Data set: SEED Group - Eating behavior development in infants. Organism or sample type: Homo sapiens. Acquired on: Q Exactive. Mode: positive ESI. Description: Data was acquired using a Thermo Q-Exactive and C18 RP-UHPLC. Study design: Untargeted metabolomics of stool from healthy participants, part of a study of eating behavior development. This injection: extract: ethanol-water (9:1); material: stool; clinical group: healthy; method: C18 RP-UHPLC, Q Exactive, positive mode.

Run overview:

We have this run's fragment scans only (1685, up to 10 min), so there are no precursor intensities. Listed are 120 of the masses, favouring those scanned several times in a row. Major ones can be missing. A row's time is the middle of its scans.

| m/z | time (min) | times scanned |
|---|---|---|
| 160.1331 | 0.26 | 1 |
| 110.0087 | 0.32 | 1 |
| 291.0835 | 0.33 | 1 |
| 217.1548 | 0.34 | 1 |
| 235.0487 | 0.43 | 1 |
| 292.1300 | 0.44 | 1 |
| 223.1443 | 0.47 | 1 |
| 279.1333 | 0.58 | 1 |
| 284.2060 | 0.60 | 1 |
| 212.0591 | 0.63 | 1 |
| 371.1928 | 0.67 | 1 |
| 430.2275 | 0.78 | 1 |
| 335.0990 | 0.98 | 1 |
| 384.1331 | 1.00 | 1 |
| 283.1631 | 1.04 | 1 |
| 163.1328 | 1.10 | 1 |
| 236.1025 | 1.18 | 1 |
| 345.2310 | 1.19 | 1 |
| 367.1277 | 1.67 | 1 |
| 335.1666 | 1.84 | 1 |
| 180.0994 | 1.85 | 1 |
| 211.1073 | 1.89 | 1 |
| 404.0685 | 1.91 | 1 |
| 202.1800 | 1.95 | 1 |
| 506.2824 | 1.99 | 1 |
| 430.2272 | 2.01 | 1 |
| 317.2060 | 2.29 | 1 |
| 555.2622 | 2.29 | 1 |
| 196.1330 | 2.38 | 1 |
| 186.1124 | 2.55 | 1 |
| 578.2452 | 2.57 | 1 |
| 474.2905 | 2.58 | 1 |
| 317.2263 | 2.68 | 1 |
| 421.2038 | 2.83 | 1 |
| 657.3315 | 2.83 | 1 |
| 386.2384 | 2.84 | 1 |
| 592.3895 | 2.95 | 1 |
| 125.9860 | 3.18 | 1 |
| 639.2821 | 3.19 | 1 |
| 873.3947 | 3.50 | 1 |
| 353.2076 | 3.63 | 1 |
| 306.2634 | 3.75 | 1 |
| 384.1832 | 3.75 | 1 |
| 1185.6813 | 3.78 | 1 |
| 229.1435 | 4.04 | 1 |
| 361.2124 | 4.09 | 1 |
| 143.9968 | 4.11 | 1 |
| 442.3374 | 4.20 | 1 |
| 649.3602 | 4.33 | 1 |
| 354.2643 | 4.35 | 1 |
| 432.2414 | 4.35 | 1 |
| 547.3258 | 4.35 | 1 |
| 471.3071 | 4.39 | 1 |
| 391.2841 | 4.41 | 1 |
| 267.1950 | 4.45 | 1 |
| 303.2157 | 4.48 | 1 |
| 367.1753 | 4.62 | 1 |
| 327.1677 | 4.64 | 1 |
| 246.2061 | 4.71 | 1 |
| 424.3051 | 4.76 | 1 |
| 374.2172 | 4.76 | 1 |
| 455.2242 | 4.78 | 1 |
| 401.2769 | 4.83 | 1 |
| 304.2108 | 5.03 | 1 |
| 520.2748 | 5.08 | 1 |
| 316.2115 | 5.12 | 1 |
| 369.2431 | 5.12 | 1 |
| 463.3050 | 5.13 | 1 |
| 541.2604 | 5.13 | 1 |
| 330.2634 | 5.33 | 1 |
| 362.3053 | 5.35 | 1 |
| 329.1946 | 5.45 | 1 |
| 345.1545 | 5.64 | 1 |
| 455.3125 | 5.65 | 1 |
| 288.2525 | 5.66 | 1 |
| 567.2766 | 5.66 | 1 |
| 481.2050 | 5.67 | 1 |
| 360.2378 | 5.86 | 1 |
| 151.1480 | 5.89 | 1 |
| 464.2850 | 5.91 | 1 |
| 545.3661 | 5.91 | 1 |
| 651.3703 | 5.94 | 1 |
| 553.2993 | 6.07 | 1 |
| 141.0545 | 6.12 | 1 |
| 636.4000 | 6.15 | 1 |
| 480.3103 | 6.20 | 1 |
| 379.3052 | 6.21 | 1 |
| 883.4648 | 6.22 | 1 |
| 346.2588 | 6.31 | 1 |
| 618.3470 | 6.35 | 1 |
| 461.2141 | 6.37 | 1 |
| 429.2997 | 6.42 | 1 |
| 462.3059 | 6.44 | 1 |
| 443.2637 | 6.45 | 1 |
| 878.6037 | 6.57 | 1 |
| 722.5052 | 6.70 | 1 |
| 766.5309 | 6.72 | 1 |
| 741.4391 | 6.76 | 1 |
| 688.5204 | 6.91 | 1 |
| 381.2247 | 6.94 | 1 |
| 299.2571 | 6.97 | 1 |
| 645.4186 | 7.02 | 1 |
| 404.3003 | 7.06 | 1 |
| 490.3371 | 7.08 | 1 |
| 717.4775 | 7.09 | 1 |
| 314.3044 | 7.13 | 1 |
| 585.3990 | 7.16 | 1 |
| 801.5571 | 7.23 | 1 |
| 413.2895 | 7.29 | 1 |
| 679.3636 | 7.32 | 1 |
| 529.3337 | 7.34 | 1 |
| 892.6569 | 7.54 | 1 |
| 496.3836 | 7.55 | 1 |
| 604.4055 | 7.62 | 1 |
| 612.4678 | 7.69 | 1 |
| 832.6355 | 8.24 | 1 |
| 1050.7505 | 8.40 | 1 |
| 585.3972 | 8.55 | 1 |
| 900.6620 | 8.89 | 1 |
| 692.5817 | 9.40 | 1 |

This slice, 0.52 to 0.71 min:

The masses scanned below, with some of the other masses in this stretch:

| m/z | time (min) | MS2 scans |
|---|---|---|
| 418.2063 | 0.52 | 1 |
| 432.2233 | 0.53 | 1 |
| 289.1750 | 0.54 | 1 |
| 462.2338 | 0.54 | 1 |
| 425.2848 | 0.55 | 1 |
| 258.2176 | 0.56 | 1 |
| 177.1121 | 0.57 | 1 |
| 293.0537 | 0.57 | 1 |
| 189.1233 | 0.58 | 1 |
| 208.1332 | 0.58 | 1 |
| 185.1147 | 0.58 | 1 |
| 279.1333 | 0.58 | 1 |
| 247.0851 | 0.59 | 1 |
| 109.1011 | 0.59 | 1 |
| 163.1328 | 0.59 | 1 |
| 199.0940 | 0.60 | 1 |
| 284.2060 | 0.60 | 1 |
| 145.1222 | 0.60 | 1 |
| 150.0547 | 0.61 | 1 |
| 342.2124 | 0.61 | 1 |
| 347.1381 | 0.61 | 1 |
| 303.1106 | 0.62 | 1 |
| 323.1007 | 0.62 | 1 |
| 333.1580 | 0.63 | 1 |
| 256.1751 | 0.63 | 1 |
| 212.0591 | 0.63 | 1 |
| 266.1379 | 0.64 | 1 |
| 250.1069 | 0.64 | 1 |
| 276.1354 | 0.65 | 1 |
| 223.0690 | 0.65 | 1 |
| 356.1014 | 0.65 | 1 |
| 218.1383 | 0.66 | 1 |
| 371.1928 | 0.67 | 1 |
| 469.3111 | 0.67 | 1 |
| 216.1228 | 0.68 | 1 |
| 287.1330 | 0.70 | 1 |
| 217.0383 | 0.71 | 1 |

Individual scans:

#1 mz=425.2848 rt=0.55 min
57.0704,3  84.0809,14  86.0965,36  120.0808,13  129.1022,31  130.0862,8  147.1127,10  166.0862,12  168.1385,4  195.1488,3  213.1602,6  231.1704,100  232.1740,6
Small ions: 147.1127 C6H15N2O2+, 120.0808 C8H10N+, 86.0965 C5H12N+, 84.0809 C5H10N+. Possible markers: 86.0965 (leucine or isoleucine immonium). Formula candidates: C19H41N2O8+, score 0.12.

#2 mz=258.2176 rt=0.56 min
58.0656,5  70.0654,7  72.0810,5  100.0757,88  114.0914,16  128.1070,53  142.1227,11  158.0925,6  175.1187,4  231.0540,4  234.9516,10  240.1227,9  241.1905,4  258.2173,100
Ion C13H28N3O2+, likely [M+H]+ of C13H27N3O2; structure open.
Candidates for C13H27N3O2 [M+H]+, with the chance of each: CCCC(=O)NCCCCNCCCNC(C)=O (in silico), p=0.12 | CCCC(=O)NCCCNCCCCNC(C)=O (in silico), p=0.07 | other, p=0.81
Annotated peaks: 58.0656 = C3H8N+ | 70.0654 = C4H8N+ | 72.0810 = C4H10N+ | 100.0757 = C5H10NO+ | 114.0914 = C6H12NO+ | 128.1070 = C7H14NO+ | 142.1227 = C8H16NO+ | 158.0925 = C6H12N3O2+ | 241.1905 = C13H25N2O2+ loss of NH3 | 258.2173 = C13H28N3O2+ precursor

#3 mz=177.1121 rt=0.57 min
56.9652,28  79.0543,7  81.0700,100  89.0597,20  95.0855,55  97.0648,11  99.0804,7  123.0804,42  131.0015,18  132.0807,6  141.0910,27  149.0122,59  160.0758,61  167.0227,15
Ion C8H17O4+, likely [M+H]+ of C8H16O4; structure open.
Candidates for C8H16O4 [M+H]+, with the chance of each: 5,7-dihydroxy-6-methylheptanoic acid, CC(CO)C(O)CCCC(=O)O, p=0.06 | 2,3-Dihydropyrenophorolic acid, CC(O)CCC(O)CCC(=O)O, p=0.04 | other, p=0.90
Annotated peaks: 79.0543 = C6H7+ | 81.0700 = C6H9+ | 89.0597 = C4H9O2+ loss of C4H8O2 | 95.0855 = C7H11+ | 97.0648 = C6H9O+ | 99.0804 = C6H11O+ loss of C2H6O3 | 123.0804 = C8H11O+ loss of 3 H2O | 141.0910 = C8H13O2+ loss of 2 H2O

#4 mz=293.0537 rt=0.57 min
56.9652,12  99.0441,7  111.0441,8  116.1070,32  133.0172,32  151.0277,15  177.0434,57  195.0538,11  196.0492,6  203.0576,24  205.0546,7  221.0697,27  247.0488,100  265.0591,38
Likely calcium adduct ion: CaC9H17O8+.

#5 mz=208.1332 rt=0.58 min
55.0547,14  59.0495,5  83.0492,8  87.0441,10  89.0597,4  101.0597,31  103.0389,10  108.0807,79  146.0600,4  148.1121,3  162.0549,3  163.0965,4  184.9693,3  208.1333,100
Ion formula C12H18NO2+; adduct and structure open.
Annotated peaks: 55.0547 = C4H7+ | 59.0495 = C3H7O+ | 83.0492 = C5H7O+ | 87.0441 = C4H7O2+ | 101.0597 = C5H9O2+ | 108.0807 = C7H10N+ | 146.0600 = C9H8NO+ | 148.1121 = C10H14N+ loss of C2H4O2 | 208.1333 = C12H18NO2+ precursor

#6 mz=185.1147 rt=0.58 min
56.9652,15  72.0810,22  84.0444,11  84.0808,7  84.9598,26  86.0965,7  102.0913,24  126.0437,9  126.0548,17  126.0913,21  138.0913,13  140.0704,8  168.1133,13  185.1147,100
No annotation.

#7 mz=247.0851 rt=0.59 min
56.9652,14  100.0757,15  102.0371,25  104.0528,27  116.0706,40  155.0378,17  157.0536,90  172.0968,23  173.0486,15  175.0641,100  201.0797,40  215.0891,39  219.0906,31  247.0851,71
Likely calcium adduct ion: CaC9H19O5+.

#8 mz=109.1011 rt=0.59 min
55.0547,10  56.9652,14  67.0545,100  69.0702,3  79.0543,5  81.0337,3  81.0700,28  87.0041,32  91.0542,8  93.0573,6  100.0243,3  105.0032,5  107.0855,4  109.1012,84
Ion formula C8H13+; adduct and structure open.
Annotated peaks: 55.0547 = C4H7+ loss of C4H6 | 67.0545 = C5H7+ loss of C3H6 | 79.0543 = C6H7+ loss of C2H6 | 81.0700 = C6H9+ loss of C2H4 | 109.1012 = C8H13+ precursor

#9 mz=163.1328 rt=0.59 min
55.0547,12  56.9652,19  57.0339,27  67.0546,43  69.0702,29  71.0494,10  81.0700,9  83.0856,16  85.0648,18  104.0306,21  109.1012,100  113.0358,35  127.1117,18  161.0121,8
Ion C8H19O3+, likely [M+H]+ of C8H18O3; structure open.
Annotated peaks: 55.0547 = C4H7+ | 57.0339 = C3H5O+ | 67.0546 = C5H7+ | 69.0702 = C5H9+ | 71.0494 = C4H7O+ | 81.0700 = C6H9+ | 83.0856 = C6H11+ | 85.0648 = C5H9O+ | 109.1012 = C8H13+ loss of 3 H2O | 127.1117 = C8H15O+ loss of 2 H2O

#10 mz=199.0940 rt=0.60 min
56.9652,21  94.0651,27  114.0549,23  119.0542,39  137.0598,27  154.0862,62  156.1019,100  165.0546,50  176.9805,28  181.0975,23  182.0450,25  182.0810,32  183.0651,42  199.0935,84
Comes out with scan 3, and the two masses fit one molecule, C8H16O4, as [M+H]+ there and [M+Na]+ here. Going by this scan only: Small ions: 94.0651 C6H8N+.

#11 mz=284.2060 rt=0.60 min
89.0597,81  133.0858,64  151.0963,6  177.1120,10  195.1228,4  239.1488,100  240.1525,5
Tentatively 3,6,9,12,15-Pentaoxaheptadecan-1-ol, CCOCCOCCOCCOCCOCCO (C12H26O6, [M+NH4]+).
Candidates for C12H26O6 [M+NH4]+, with the chance of each: 3,6,9,12,15-Pentaoxaheptadecan-1-ol, CCOCCOCCOCCOCCOCCO, p=0.55 | other, p=0.45
Annotated peaks: 89.0597 = C4H9O2+ | 133.0858 = C6H13O3+ | 151.0963 = C6H15O4+ | 195.1228 = C8H19O5+ loss of C4H11NO | 239.1488 = C10H23O6+ loss of C2H7N

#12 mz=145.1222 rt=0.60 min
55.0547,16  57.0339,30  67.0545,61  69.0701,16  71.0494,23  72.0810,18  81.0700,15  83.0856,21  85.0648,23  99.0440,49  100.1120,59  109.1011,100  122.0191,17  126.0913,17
Comes out with scan 9, and the two masses fit one molecule, C8H18O3, as [M+H]+ there and [M+H-H2O]+ here. From this scan alone: Mass differences fit 2 H2O to 109.1011. Small ions: 100.1120 C6H14N+, 83.0856 C6H11+, 72.0810 C4H10N+, 71.0494 C4H7O+, 69.0701 C5H9+, 57.0339 C3H5O+, 55.0547 C4H7+.

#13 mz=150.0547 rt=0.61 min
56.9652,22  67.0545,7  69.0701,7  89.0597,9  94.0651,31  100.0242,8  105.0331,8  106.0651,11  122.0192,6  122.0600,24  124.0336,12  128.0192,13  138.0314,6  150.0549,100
Ion formula C8H8NO2+; adduct and structure open.

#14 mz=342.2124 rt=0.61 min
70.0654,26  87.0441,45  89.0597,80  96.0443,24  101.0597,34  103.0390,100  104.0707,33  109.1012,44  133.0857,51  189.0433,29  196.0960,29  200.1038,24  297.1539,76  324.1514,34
Best ion formula, uncertain: C14H32NO8+. This scan alone may not settle the call.
Annotated peaks: 87.0441 = C4H7O2+ | 89.0597 = C4H9O2+ | 101.0597 = C5H9O2+ | 103.0390 = C4H7O3+ | 109.1012 = C8H13+ | 133.0857 = C6H13O3+ | 297.1539 = C12H25O8+ loss of C2H7N

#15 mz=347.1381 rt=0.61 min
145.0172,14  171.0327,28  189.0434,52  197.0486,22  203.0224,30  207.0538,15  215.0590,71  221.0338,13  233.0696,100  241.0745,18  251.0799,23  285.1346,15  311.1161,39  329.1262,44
Mass differences fit 2 H2O to 311.1161. Formula candidates: C13H23N4O5S+, score 0.24.

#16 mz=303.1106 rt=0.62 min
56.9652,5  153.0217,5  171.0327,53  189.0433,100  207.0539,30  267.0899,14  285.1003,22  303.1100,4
Mass differences fit H2O to 285.1003, 2 H2O to 267.0899.

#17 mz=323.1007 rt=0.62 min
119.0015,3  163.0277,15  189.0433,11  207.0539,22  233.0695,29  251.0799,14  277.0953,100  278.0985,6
Likely metal adduct ion.

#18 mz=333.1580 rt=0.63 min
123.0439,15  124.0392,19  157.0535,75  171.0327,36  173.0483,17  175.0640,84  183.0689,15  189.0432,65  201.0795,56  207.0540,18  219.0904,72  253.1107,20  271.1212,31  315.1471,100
Mass differences fit H2O to 315.1471.

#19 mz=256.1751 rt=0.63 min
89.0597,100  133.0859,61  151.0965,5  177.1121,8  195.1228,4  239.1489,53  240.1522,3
[M+NH4]+ of C10H22O6; probably pentaethylene glycol, OCCOCCOCCOCCOCCO or a near isomer.
Candidates for C10H22O6 [M+NH4]+, with the chance of each: pentaethylene glycol, OCCOCCOCCOCCOCCO, p=0.46 | other, p=0.54
Annotated peaks: 89.0597 = C4H9O2+ | 133.0859 = C6H13O3+ | 151.0965 = C6H15O4+ | 177.1121 = C8H17O4+ | 239.1489 = C10H23O6+ loss of NH3

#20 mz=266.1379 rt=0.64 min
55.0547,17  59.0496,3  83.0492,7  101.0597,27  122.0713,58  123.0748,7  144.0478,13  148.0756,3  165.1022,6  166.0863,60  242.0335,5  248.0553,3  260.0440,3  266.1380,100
Best ion formula, uncertain: C14H20NO4+.
Annotated peaks: 55.0547 = C4H7+ | 59.0496 = C3H7O+ | 83.0492 = C5H7O+ | 101.0597 = C5H9O2+ | 148.0756 = C9H10NO+ | 166.0863 = C9H12NO2+ | 266.1380 = C14H20NO4+ precursor

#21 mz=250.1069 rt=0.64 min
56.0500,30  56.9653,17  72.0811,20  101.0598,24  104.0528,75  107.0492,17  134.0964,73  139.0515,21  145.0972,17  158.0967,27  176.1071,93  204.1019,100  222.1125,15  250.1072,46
Best ion formula, uncertain: C13H16NO4+.
Annotated peaks: 56.0500 = C3H6N+ | 72.0811 = C4H10N+ | 101.0598 = C5H9O2+ | 107.0492 = C7H7O+ | 134.0964 = C9H12N+ | 158.0967 = C11H12N+ loss of C2H4O4 | 176.1071 = C11H14NO+ loss of C2H2O3 | 204.1019 = C12H14NO2+ loss of CH2O2 | 222.1125 = C12H16NO3+ loss of CO | 250.1072 = C13H16NO4+ precursor

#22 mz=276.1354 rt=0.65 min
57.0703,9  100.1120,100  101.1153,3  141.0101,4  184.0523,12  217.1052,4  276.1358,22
Formula candidates: C12H23NO4P+, score 0.52; C14H18N3O3+, score 0.08. Under C12H23NO4P+: assigned ions: 100.1120 C6H14N+, 57.0703 C4H9+.

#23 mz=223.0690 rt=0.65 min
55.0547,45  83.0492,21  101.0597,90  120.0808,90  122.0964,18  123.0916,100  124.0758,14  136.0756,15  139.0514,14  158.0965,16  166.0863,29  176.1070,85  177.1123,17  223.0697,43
Small ions: 124.0758 C7H10NO+, 123.0916 C7H11N2+, 83.0492 C5H7O+, 55.0547 C4H7+.

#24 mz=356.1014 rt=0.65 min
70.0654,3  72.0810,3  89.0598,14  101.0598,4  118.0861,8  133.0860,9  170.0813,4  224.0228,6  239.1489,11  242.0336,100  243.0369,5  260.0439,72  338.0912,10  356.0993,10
Small ions: 133.0860 C6H13O3+, 118.0861 C5H12NO2+, 89.0598 C4H9O2+. Formula candidates: C12H24NO7P2+, score 0.42.

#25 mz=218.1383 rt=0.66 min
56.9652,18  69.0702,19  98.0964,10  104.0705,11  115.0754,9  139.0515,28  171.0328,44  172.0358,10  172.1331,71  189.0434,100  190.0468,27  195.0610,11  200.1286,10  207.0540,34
Ion formula C10H20NO4+; adduct and structure open. Much of the strong signal is not assigned to this ion.

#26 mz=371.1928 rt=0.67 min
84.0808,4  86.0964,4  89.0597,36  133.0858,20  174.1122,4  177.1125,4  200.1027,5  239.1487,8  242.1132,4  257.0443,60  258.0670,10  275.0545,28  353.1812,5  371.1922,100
Best ion formula, uncertain: C16H27N4O6+. This scan alone may not settle the call.

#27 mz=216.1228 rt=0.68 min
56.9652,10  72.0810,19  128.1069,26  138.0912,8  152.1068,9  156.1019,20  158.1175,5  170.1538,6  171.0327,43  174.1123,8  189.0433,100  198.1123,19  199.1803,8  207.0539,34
Ion C10H18NO4+, likely [M+H]+ of C10H17NO4; structure open. Much of the strong signal is not assigned to this ion.

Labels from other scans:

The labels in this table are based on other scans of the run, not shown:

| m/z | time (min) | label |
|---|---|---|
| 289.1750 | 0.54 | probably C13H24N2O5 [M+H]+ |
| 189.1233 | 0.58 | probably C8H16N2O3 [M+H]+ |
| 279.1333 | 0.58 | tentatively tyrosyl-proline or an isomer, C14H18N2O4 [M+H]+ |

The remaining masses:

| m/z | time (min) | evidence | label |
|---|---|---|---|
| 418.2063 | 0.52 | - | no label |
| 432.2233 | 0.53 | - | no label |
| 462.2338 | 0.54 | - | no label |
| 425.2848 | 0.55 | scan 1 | no label |
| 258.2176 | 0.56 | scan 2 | probably C13H27N3O2 [M+H]+ |
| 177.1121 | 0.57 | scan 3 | probably C8H16O4 [M+H]+ |
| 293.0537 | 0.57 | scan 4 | probably a calcium adduct ion |
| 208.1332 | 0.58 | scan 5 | C12H18NO2+ |
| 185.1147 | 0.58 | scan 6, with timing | probably [M+Na]+ of the molecule that gives 163.1328 (C8H18O3) |
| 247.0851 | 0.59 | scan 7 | probably a calcium adduct ion |
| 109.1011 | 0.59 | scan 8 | C8H13+ |
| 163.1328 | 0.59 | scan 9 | probably C8H18O3 [M+H]+ |
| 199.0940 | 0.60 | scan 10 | no label |
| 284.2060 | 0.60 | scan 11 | tentatively 3,6,9,12,15-Pentaoxaheptadecan-1-ol, C12H26O6 [M+NH4]+, usually a lab contaminant |
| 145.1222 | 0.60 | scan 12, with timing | probably [M+H-H2O]+ of the molecule that gives 163.1328 (C8H18O3) |
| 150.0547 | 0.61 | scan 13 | probably C8H8NO2+ |
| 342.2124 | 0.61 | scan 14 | tentatively C14H32NO8+ |
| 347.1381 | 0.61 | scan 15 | no label |
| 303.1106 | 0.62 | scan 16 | no label |
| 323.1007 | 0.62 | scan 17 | probably a metal adduct ion |
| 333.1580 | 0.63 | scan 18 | no label |
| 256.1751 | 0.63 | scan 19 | likely pentaethylene glycol or an isomer, C10H22O6 [M+NH4]+, usually a lab contaminant |
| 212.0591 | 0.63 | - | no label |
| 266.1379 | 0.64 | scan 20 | tentatively C14H20NO4+ |
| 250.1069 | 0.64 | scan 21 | tentatively C13H16NO4+ |
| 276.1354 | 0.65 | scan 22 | no label |
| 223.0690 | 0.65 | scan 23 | no label |
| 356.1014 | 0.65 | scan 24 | no label |
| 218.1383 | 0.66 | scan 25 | probably C10H20NO4+ (the spectrum may be mixed) |
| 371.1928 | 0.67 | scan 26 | tentatively C16H27N4O6+ |
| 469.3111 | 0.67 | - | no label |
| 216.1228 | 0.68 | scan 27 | probably C10H17NO4 [M+H]+ (the spectrum may be mixed) |
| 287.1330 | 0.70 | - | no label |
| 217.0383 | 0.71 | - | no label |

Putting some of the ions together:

- At 0.59 min, 3 masses probably come from one molecule, C8H18O3: 163.1328 [M+H]+, 185.1147 [M+Na]+ and 145.1222 [M+H-H2O]+.